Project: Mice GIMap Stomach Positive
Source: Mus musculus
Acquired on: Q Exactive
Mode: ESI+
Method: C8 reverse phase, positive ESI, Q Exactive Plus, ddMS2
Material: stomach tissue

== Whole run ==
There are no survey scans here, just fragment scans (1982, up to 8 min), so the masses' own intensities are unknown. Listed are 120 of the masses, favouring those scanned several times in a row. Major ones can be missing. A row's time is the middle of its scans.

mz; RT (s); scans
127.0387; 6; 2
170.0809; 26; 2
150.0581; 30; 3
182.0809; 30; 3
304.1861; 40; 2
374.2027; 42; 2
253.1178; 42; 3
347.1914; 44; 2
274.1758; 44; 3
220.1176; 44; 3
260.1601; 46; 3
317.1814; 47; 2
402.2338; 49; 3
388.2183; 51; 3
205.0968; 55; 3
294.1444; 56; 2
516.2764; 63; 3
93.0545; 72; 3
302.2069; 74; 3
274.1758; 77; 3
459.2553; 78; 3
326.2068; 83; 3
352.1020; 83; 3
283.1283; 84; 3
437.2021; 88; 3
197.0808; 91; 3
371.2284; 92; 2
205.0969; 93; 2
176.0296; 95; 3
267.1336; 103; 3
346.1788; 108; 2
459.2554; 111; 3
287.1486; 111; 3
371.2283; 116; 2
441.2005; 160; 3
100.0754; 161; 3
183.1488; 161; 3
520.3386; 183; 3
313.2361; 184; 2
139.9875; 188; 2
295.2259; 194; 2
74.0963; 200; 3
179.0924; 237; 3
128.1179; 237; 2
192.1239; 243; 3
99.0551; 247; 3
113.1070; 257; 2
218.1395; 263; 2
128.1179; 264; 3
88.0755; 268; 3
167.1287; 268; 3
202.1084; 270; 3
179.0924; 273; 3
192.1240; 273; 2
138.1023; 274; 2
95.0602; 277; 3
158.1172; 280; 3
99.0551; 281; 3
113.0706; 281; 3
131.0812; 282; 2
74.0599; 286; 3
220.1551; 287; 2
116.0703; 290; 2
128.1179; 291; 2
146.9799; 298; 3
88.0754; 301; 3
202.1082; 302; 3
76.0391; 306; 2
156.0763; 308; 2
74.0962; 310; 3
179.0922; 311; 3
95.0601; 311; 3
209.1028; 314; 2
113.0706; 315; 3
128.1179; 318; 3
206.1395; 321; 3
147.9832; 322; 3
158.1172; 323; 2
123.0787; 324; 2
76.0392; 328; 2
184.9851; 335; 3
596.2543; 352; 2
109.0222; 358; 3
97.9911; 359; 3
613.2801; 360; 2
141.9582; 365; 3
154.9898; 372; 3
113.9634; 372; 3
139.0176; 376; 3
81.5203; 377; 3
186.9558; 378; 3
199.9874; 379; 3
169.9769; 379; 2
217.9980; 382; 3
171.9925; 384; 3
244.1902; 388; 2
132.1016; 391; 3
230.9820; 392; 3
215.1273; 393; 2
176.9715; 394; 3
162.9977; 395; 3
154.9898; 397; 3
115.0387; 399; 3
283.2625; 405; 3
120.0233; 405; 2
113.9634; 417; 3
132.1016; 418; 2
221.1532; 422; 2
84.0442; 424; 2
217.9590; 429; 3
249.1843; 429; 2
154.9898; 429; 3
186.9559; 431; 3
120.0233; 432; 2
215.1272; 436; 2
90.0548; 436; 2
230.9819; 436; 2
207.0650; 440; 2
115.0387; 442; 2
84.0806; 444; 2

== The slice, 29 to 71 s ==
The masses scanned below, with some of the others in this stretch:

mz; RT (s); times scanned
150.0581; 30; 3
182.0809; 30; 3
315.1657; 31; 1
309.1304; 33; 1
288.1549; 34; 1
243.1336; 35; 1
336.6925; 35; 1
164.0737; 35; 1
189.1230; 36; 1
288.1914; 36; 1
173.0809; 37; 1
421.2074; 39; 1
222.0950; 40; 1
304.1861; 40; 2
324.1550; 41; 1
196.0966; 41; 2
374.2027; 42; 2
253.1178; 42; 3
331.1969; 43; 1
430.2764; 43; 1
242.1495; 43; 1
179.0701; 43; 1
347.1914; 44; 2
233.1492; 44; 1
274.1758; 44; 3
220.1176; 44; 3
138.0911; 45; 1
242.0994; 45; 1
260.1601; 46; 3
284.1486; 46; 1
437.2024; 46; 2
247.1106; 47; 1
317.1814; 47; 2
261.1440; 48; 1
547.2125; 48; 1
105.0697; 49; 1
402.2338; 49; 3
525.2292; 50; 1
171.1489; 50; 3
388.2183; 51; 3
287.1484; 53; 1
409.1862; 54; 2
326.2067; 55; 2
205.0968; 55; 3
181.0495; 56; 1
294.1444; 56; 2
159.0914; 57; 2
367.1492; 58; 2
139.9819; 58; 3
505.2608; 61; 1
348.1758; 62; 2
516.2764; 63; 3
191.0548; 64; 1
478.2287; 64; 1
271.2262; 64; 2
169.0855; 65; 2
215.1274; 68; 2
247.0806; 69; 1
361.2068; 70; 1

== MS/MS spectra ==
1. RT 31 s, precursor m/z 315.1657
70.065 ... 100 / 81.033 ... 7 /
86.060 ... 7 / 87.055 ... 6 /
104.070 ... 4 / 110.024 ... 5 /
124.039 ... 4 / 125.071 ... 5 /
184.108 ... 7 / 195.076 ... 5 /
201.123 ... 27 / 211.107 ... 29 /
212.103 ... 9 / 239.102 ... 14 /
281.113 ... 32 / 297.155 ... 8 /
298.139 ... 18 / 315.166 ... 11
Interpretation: Assigned ions: 211.107 C10H15N2O3+, 201.123 C9H17N2O3+, 70.065 C4H8N+. Likely formula C13H22N4O5 ([M+H]+, ion C13H23N4O5+). Estimated probability 0.99.

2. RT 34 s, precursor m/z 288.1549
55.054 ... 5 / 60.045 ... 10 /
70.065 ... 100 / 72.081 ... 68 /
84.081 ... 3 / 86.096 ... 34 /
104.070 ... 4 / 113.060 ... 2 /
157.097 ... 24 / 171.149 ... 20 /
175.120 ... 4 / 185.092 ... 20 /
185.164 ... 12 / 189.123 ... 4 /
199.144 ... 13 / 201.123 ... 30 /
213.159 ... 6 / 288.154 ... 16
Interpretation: Assigned product ions: 201.123 C9H17N2O3+, 171.149 C9H19N2O+, 157.097 C7H13N2O2+, 86.096 C5H12N+, 72.081 C4H10N+, 70.065 C4H8N+. Likely formula C12H21N3O5 ([M+H]+, ion C12H22N3O5+). Estimated probability 0.99.

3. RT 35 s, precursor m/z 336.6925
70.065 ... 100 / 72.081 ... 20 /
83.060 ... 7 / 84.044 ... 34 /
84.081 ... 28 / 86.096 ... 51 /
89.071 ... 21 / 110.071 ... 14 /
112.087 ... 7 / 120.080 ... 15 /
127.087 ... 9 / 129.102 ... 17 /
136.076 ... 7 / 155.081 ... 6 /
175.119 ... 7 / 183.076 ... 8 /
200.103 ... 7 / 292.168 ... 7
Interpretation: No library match. No confident formula. By mass alone: 89.071 C3H9N2O+, 86.096 C5H12N+, 84.081 C5H10N+, 84.044 C4H6NO+, 70.065 C4H8N+. Commonly read as 86.096 (leucine or isoleucine immonium), 84.081 (lysine or pipecolate immonium), 84.044 (glutamate or glutamine fragment), though other structures fit.

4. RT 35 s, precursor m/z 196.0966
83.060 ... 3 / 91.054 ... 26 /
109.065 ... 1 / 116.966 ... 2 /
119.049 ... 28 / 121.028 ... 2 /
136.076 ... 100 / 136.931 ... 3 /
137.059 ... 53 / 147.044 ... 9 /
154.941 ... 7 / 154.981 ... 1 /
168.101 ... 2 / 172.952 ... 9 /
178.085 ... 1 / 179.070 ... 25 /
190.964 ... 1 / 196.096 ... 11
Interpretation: Diagnostic: 136.076 tyrosine immonium, 91.054 benzyl/tropylium. C10H13NO3, seen as [M+H]+. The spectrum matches Tyrosine methyl ester, COC(=O)C(N)Cc1ccc(O)cc1 (MSI level 2). Class: Carboxylic acids and derivatives.

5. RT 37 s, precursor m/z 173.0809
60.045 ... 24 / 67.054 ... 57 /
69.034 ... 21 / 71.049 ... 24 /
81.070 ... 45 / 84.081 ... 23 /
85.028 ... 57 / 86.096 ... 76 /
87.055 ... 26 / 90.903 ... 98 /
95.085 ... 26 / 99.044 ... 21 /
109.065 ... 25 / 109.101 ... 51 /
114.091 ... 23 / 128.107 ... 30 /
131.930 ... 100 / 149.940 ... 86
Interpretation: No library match. No confident formula. Mass differences fit CH2O2 + H2O to 109.065. By mass alone: 109.065 C7H9O+, 95.085 C7H11+, 85.028 C4H5O2+, 81.070 C6H9+, 67.054 C5H7+.

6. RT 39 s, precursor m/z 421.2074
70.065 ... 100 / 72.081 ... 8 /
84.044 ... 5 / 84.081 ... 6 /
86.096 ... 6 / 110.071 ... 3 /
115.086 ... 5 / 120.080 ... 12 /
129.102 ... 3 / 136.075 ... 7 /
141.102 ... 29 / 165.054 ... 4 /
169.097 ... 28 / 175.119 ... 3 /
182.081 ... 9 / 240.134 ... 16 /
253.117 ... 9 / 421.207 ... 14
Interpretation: Assigned product ions: 253.117 C12H17N2O4+, 240.134 C11H18N3O3+, 169.097 C8H13N2O2+, 141.102 C7H13N2O+, 120.080 C8H10N+, 70.065 C4H8N+. Likely formula C20H28N4O6 ([M+H]+, ion C20H29N4O6+). Estimated probability 1.00. Class: Polypeptides.
Candidates for C20H28N4O6 [M+H]+, with the chance of each: CC(NC(=O)C(C)NC(=O)C1CCCN1)C(=O)NC(Cc1ccc(O)cc1)C(=O)O (in silico) (22%); other (78%)

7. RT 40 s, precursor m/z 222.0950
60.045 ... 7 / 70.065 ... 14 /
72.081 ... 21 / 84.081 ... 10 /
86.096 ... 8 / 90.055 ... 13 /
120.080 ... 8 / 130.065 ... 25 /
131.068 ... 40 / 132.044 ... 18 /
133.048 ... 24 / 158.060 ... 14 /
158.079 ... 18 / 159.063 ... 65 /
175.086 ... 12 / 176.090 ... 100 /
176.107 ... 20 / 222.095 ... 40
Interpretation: The ion is C11H13N2O3+. What was isolated is the M+1 isotope of that ion.

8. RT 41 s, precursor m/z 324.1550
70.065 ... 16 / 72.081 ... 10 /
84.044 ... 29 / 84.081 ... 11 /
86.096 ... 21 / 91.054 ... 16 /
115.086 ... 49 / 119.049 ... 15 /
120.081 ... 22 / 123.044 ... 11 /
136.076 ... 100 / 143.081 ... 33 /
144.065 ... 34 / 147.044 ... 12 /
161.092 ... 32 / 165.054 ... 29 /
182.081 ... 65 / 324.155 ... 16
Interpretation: Peaks explained: 182.081 C9H12NO3+, 144.065 C6H10NO3+, 136.076 C8H10NO+, 115.086 C5H11N2O+. Likely formula C15H21N3O5 ([M+H]+, ion C15H22N3O5+). Estimated probability 0.96. Class: Carboxylic acids and derivatives.
Candidates for C15H21N3O5 [M+H]+, with the chance of each: COC(=O)C(CCC(N)=O)NC(=O)C(N)Cc1ccc(O)cc1 (in silico) (9%); Ala-Ala-Tyr, CC(N)C(=O)NC(C)C(=O)NC(Cc1ccc(O)cc1)C(=O)O (8%); other (83%)

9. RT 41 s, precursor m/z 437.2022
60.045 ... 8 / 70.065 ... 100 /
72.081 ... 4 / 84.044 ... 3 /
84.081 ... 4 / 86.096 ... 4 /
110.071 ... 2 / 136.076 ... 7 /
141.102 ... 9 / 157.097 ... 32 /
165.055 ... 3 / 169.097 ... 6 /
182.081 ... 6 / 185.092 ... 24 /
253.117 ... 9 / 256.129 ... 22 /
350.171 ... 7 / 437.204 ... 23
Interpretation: Likely formula C20H28N4O7 ([M+H]+, ion C20H29N4O7+). Estimated probability 1.00. Class: Polypeptides.
Candidates for C20H28N4O7 [M+H]+, with the chance of each: CC(NC(=O)C1CCCN1C(=O)C(N)CO)C(=O)NC(Cc1ccc(O)cc1)C(=O)O (in silico) (22%); other (78%)

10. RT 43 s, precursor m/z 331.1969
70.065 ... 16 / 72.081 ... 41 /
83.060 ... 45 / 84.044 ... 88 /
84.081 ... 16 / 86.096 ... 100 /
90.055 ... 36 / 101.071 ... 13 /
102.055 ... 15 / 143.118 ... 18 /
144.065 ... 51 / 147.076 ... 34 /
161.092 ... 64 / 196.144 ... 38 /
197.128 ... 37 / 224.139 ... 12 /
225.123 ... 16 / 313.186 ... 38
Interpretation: Fragments: 161.092 C6H13N2O3+, 86.096 C5H12N+, 84.044 C4H6NO+. Likely formula C14H26N4O5 ([M+H]+, ion C14H27N4O5+). Estimated probability 0.96.
Candidates for C14H26N4O5 [M+H]+, with the chance of each: Gln-Leu-Ala, CC(C)CC(NC(=O)C(N)CCC(N)=O)C(=O)NC(C)C(=O)O (11%); other (89%)

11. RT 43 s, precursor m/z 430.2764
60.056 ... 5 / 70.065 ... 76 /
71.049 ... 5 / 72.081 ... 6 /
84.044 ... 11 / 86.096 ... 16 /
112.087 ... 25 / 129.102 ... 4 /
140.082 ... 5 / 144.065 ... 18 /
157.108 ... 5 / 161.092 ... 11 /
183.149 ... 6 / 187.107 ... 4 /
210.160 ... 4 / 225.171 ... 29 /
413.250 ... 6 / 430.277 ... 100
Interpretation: Assigned ions: 225.171 C11H21N4O+, 112.087 C5H10N3+, 70.065 C4H8N+. Likely formula C18H35N7O5 ([M+H]+, ion C18H36N7O5+). Estimated probability 0.97. Class: Polypeptides.

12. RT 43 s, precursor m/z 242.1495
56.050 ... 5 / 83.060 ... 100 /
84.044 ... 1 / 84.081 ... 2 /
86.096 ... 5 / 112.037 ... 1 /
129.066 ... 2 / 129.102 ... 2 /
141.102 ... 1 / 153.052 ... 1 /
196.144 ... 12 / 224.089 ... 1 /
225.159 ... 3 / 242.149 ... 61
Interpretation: Peaks explained: 196.144 C10H18N3O+, 86.096 C5H12N+, 83.060 C4H7N2+. The ion is C11H20N3O3+. Estimated probability 0.99. Class: Carboxylic acids and derivatives.

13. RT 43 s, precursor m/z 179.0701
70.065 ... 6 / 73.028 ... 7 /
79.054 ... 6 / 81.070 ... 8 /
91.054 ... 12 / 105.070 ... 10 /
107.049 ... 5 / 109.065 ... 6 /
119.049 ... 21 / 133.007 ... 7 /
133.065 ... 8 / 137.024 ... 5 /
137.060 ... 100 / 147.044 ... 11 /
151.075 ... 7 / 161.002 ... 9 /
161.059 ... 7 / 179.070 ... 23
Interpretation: Elutes with scan 4, and together they fit one molecule, C10H13NO3, as [M+H]+ there and [M+H-NH3]+ here. The ion is then C10H11O3+.

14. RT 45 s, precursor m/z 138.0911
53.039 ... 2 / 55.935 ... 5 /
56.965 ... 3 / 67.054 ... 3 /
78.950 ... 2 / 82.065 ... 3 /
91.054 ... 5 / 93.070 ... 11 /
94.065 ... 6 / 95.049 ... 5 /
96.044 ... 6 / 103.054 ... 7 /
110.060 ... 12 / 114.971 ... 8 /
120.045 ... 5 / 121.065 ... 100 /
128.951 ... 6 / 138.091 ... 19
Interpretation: Fragment formulas: 121.065 C8H9O+, 110.060 C6H8NO+, 93.070 C7H9+. Likely formula C8H11NO ([M+H]+, ion C8H12NO+). Estimated probability 0.95. Class: Benzene and substituted derivatives.
Candidates for C8H11NO [M+H]+, with the chance of each: Tyramine, NCCc1ccc(O)cc1 (12%); other (88%)

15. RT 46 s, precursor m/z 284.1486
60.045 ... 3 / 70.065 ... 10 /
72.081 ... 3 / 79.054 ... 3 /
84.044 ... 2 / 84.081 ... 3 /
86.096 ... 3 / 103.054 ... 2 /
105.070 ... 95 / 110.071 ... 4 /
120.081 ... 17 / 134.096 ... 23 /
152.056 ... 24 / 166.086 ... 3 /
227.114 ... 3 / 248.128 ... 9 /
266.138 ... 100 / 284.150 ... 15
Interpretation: Fragments: 266.138 C14H20NO4+, 134.096 C9H12N+, 105.070 C8H9+. Likely formula C14H21NO5 ([M+H]+, ion C14H22NO5+). Estimated probability 0.95.

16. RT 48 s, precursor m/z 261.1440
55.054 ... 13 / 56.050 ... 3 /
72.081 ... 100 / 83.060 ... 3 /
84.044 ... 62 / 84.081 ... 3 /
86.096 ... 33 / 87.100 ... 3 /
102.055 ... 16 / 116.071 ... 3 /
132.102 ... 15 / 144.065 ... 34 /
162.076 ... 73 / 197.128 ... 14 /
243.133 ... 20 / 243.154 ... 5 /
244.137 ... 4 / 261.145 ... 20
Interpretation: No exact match. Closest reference: Val-Glu, CC(C)C(N)C(=O)NC(CCC(=O)O)C(=O)O ([M+H]+ 247.1288), shifted by +14.0157 (+CH2). (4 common, 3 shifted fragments) So [M+H]+ of C11H20N2O5. The link is tentative.

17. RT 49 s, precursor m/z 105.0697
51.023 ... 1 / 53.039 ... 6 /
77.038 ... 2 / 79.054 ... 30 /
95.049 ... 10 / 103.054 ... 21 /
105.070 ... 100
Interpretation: Fragment formulas: 79.054 C6H7+, 77.038 C6H5+, 53.039 C4H5+. The ion is C8H9+. May be an in-source fragment. Estimated probability 1.00.

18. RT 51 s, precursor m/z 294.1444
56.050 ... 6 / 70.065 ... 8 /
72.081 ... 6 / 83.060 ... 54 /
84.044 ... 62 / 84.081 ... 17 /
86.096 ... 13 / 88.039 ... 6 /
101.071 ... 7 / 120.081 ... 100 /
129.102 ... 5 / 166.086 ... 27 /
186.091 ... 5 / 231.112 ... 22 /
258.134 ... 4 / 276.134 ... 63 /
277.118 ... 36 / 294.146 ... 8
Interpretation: Assigned ions: 276.134 C14H18N3O3+, 120.081 C8H10N+. Tentatively Gln-Phe, NC(=O)CCC(N)C(=O)NC(Cc1ccccc1)C(=O)O or a related isomer (C14H19N3O4, [M+H]+). Estimated probability 0.68. Class: Carboxylic acids and derivatives.

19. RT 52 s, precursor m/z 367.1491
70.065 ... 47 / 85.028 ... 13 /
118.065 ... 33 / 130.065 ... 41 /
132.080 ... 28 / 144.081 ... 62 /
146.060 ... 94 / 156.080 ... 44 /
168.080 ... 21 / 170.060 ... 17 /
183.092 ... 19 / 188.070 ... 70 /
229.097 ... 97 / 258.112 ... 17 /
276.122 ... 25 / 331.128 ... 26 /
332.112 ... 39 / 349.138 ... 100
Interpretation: Fragments: 349.138 C17H21N2O6+, 229.097 C13H13N2O2+, 188.070 C11H10NO2+, 146.060 C9H8NO+, 144.081 C10H10N+, 70.065 C4H8N+. Tentatively 1-beta-D-Glucopyranosyl-L-tryptophan, NC(Cc1cn(C2OC(CO)C(O)C(O)C2O)c2ccccc12)C(=O)O (C17H22N2O7, [M+H]+). Estimated probability 0.68. Class: Nucleoside and nucleotide analogues.
Candidates for C17H22N2O7 [M+H]+, with the chance of each: 1-beta-D-Glucopyranosyl-L-tryptophan, NC(Cc1cn(C2OC(CO)C(O)C(O)C2O)c2ccccc12)C(=O)O (68%); Tryptophan 2-C-mannoside, NC(Cc1c(C2OC(CO)C(O)C(O)C2O)[nH]c2ccccc12)C(=O)O (9%); other (23%)

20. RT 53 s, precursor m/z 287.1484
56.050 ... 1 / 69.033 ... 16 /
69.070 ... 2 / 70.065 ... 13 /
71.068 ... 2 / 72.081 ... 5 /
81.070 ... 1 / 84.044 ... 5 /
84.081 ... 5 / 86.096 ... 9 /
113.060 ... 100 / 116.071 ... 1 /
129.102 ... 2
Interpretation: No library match. No confident formula. By mass alone: 113.060 C6H9O2+, 86.096 C5H12N+, 84.081 C5H10N+, 70.065 C4H8N+, 69.033 C4H5O+.

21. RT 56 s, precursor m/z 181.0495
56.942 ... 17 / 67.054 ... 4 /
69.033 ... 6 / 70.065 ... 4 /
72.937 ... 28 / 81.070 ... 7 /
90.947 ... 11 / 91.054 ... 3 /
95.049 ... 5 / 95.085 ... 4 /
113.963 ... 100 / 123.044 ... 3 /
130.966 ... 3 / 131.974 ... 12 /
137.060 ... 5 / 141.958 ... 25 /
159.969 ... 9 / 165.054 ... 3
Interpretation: The ion is C9H9O4+. This scan alone may not settle the call. Some main peaks are unassigned, so the spectrum may be mixed.

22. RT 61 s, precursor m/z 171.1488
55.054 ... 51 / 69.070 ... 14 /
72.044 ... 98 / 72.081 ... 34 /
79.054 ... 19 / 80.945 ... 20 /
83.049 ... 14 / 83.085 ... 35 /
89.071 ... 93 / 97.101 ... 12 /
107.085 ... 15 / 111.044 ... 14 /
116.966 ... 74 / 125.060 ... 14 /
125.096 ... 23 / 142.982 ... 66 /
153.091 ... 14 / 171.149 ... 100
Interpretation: Assigned ions: 89.071 C3H9N2O+, 72.044 C3H6NO+, 55.054 C4H7+. Likely formula C9H18N2O ([M+H]+, ion C9H19N2O+). Estimated probability 0.81.
Candidates for C9H18N2O [M+H]+, with the chance of each: 3-Cyclohexyl-1,1-dimethylurea, CN(C)C(=O)NC1CCCCC1 (15%); other (85%)

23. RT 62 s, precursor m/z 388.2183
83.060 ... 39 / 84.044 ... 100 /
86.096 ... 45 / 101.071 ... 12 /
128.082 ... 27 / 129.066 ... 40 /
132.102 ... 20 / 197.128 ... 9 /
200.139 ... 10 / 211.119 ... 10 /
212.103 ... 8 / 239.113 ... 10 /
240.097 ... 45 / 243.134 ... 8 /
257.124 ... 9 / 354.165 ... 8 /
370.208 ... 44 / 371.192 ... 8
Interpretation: Assigned product ions: 370.208 C16H28N5O5+, 240.097 C10H14N3O4+, 86.096 C5H12N+, 84.044 C4H6NO+. Likely formula C16H29N5O6 ([M+H]+, ion C16H30N5O6+). Estimated probability 0.99.
Candidates for C16H29N5O6 [M+H]+, with the chance of each: Gln-Gln-Leu, CC(C)CC(NC(=O)C(CCC(N)=O)NC(=O)C(N)CCC(N)=O)C(=O)O (28%); Gln-Gln-Ile, CCC(C)C(NC(=O)C(CCC(N)=O)NC(=O)C(N)CCC(N)=O)C(=O)O (15%); other (57%)

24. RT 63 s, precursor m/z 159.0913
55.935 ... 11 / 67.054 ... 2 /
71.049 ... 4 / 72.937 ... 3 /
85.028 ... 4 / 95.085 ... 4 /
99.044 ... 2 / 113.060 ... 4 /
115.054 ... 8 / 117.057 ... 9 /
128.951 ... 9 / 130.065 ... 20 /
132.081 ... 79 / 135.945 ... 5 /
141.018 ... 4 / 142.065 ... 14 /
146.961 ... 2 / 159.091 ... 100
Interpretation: Peaks explained: 132.081 C9H10N+, 130.065 C9H8N+. Likely formula C10H10N2 ([M+H]+, ion C10H11N2+). Estimated probability 0.78.
Candidates for C10H10N2 [M+H]+, with the chance of each: 1,2,3,4-tetrahydropyrrolo[2,3-b]indole, c1ccc2c3c([nH]c2c1)NCC3 (14%); other (86%)

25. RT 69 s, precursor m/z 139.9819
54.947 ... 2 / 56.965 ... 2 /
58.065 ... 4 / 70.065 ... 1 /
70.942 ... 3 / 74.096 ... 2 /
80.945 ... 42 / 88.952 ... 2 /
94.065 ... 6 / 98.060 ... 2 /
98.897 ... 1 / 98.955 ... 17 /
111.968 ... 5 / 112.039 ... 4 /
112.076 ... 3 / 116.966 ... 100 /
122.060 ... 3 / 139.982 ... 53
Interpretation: Reads as inorganic or metal-containing ion. Estimated probability 0.80.

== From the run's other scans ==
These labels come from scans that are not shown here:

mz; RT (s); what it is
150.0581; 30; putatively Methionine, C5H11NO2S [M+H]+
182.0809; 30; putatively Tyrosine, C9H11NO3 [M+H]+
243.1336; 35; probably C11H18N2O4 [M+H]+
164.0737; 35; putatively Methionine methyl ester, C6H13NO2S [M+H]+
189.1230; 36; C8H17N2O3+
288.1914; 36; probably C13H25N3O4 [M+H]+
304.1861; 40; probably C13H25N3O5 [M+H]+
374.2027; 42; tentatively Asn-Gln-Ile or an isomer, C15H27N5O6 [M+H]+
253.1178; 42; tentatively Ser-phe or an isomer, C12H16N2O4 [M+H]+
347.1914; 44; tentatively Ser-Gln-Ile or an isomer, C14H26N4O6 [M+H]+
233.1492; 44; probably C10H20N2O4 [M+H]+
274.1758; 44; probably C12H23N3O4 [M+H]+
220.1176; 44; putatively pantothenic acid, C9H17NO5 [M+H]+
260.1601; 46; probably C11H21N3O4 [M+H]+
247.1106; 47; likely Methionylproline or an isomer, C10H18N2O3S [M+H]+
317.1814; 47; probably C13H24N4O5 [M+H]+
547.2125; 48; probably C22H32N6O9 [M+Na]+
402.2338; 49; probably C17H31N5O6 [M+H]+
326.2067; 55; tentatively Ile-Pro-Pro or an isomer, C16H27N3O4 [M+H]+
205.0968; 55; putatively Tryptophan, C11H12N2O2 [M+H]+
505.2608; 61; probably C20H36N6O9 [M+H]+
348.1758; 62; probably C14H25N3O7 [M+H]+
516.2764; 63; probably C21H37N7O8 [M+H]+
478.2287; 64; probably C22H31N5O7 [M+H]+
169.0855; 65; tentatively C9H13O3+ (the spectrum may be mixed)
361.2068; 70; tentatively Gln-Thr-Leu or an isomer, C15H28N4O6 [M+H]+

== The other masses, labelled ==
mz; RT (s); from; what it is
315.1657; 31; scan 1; probably C13H22N4O5 [M+H]+
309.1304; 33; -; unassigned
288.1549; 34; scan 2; probably C12H21N3O5 [M+H]+
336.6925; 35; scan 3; unassigned
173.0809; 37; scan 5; unassigned
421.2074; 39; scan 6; probably C20H28N4O6 [M+H]+
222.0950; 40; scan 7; perhaps an isotope peak of C11H13N2O3+
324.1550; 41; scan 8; probably C15H21N3O5 [M+H]+
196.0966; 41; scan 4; putatively Tyrosine methyl ester, C10H13NO3 [M+H]+
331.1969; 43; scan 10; probably C14H26N4O5 [M+H]+
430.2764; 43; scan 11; probably C18H35N7O5 [M+H]+
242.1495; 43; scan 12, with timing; probably [M+H-H2O]+ of the molecule that gives 260.1601 (C11H21N3O4)
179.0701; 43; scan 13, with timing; probably [M+H-NH3]+ of the molecule that gives 196.0966 (putatively Tyrosine methyl ester)
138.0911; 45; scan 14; probably C8H11NO [M+H]+
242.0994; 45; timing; probably [M+Na]+ of the molecule that gives 220.1176 (putatively pantothenic acid)
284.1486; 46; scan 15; probably C14H21NO5 [M+H]+
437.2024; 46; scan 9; probably C20H28N4O7 [M+H]+
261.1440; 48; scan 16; probably C11H20N2O5 [M+H]+
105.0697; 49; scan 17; C8H9+
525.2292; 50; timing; probably [M+H]+ of the molecule that gives 547.2125 (C22H32N6O9)
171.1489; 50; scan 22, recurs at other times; probably C9H18N2O [M+H]+ (perhaps background, or a peak's tail)
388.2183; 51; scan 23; probably C16H29N5O6 [M+H]+
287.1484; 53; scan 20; unassigned
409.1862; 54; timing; probably [2M+H]+ of the molecule that gives 205.0968 (putatively Tryptophan)
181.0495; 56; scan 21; probably C9H9O4+ (the spectrum may be mixed)
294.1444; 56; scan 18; tentatively Gln-Phe or an isomer, C14H19N3O4 [M+H]+
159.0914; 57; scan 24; probably C10H10N2 [M+H]+
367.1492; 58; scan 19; tentatively 1-beta-D-Glucopyranosyl-L-tryptophan, C17H22N2O7 [M+H]+
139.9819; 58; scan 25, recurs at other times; probably an inorganic or metal-containing ion (perhaps background, or a peak's tail)
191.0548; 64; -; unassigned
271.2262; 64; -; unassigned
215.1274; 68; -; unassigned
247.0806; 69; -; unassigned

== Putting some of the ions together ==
- At 41 s, 2 masses probably come from one molecule, putatively Tyrosine methyl ester (C10H13NO3): 196.0966 [M+H]+ and 179.0701 [M+H-NH3]+.
- At 44 s, 2 masses probably come from one molecule, putatively pantothenic acid (C9H17NO5): 220.1176 [M+H]+ and 242.0994 [M+Na]+.
- At 46 s, 2 masses probably come from one molecule, C11H21N3O4: 260.1601 [M+H]+ and 242.1495 [M+H-H2O]+.
- At 48 s, 2 masses probably come from one molecule, C22H32N6O9: 547.2125 [M+Na]+ and 525.2292 [M+H]+.
- At 55 s, 2 masses probably come from one molecule, putatively Tryptophan (C11H12N2O2): 205.0968 [M+H]+ and 409.1862 [2M+H]+.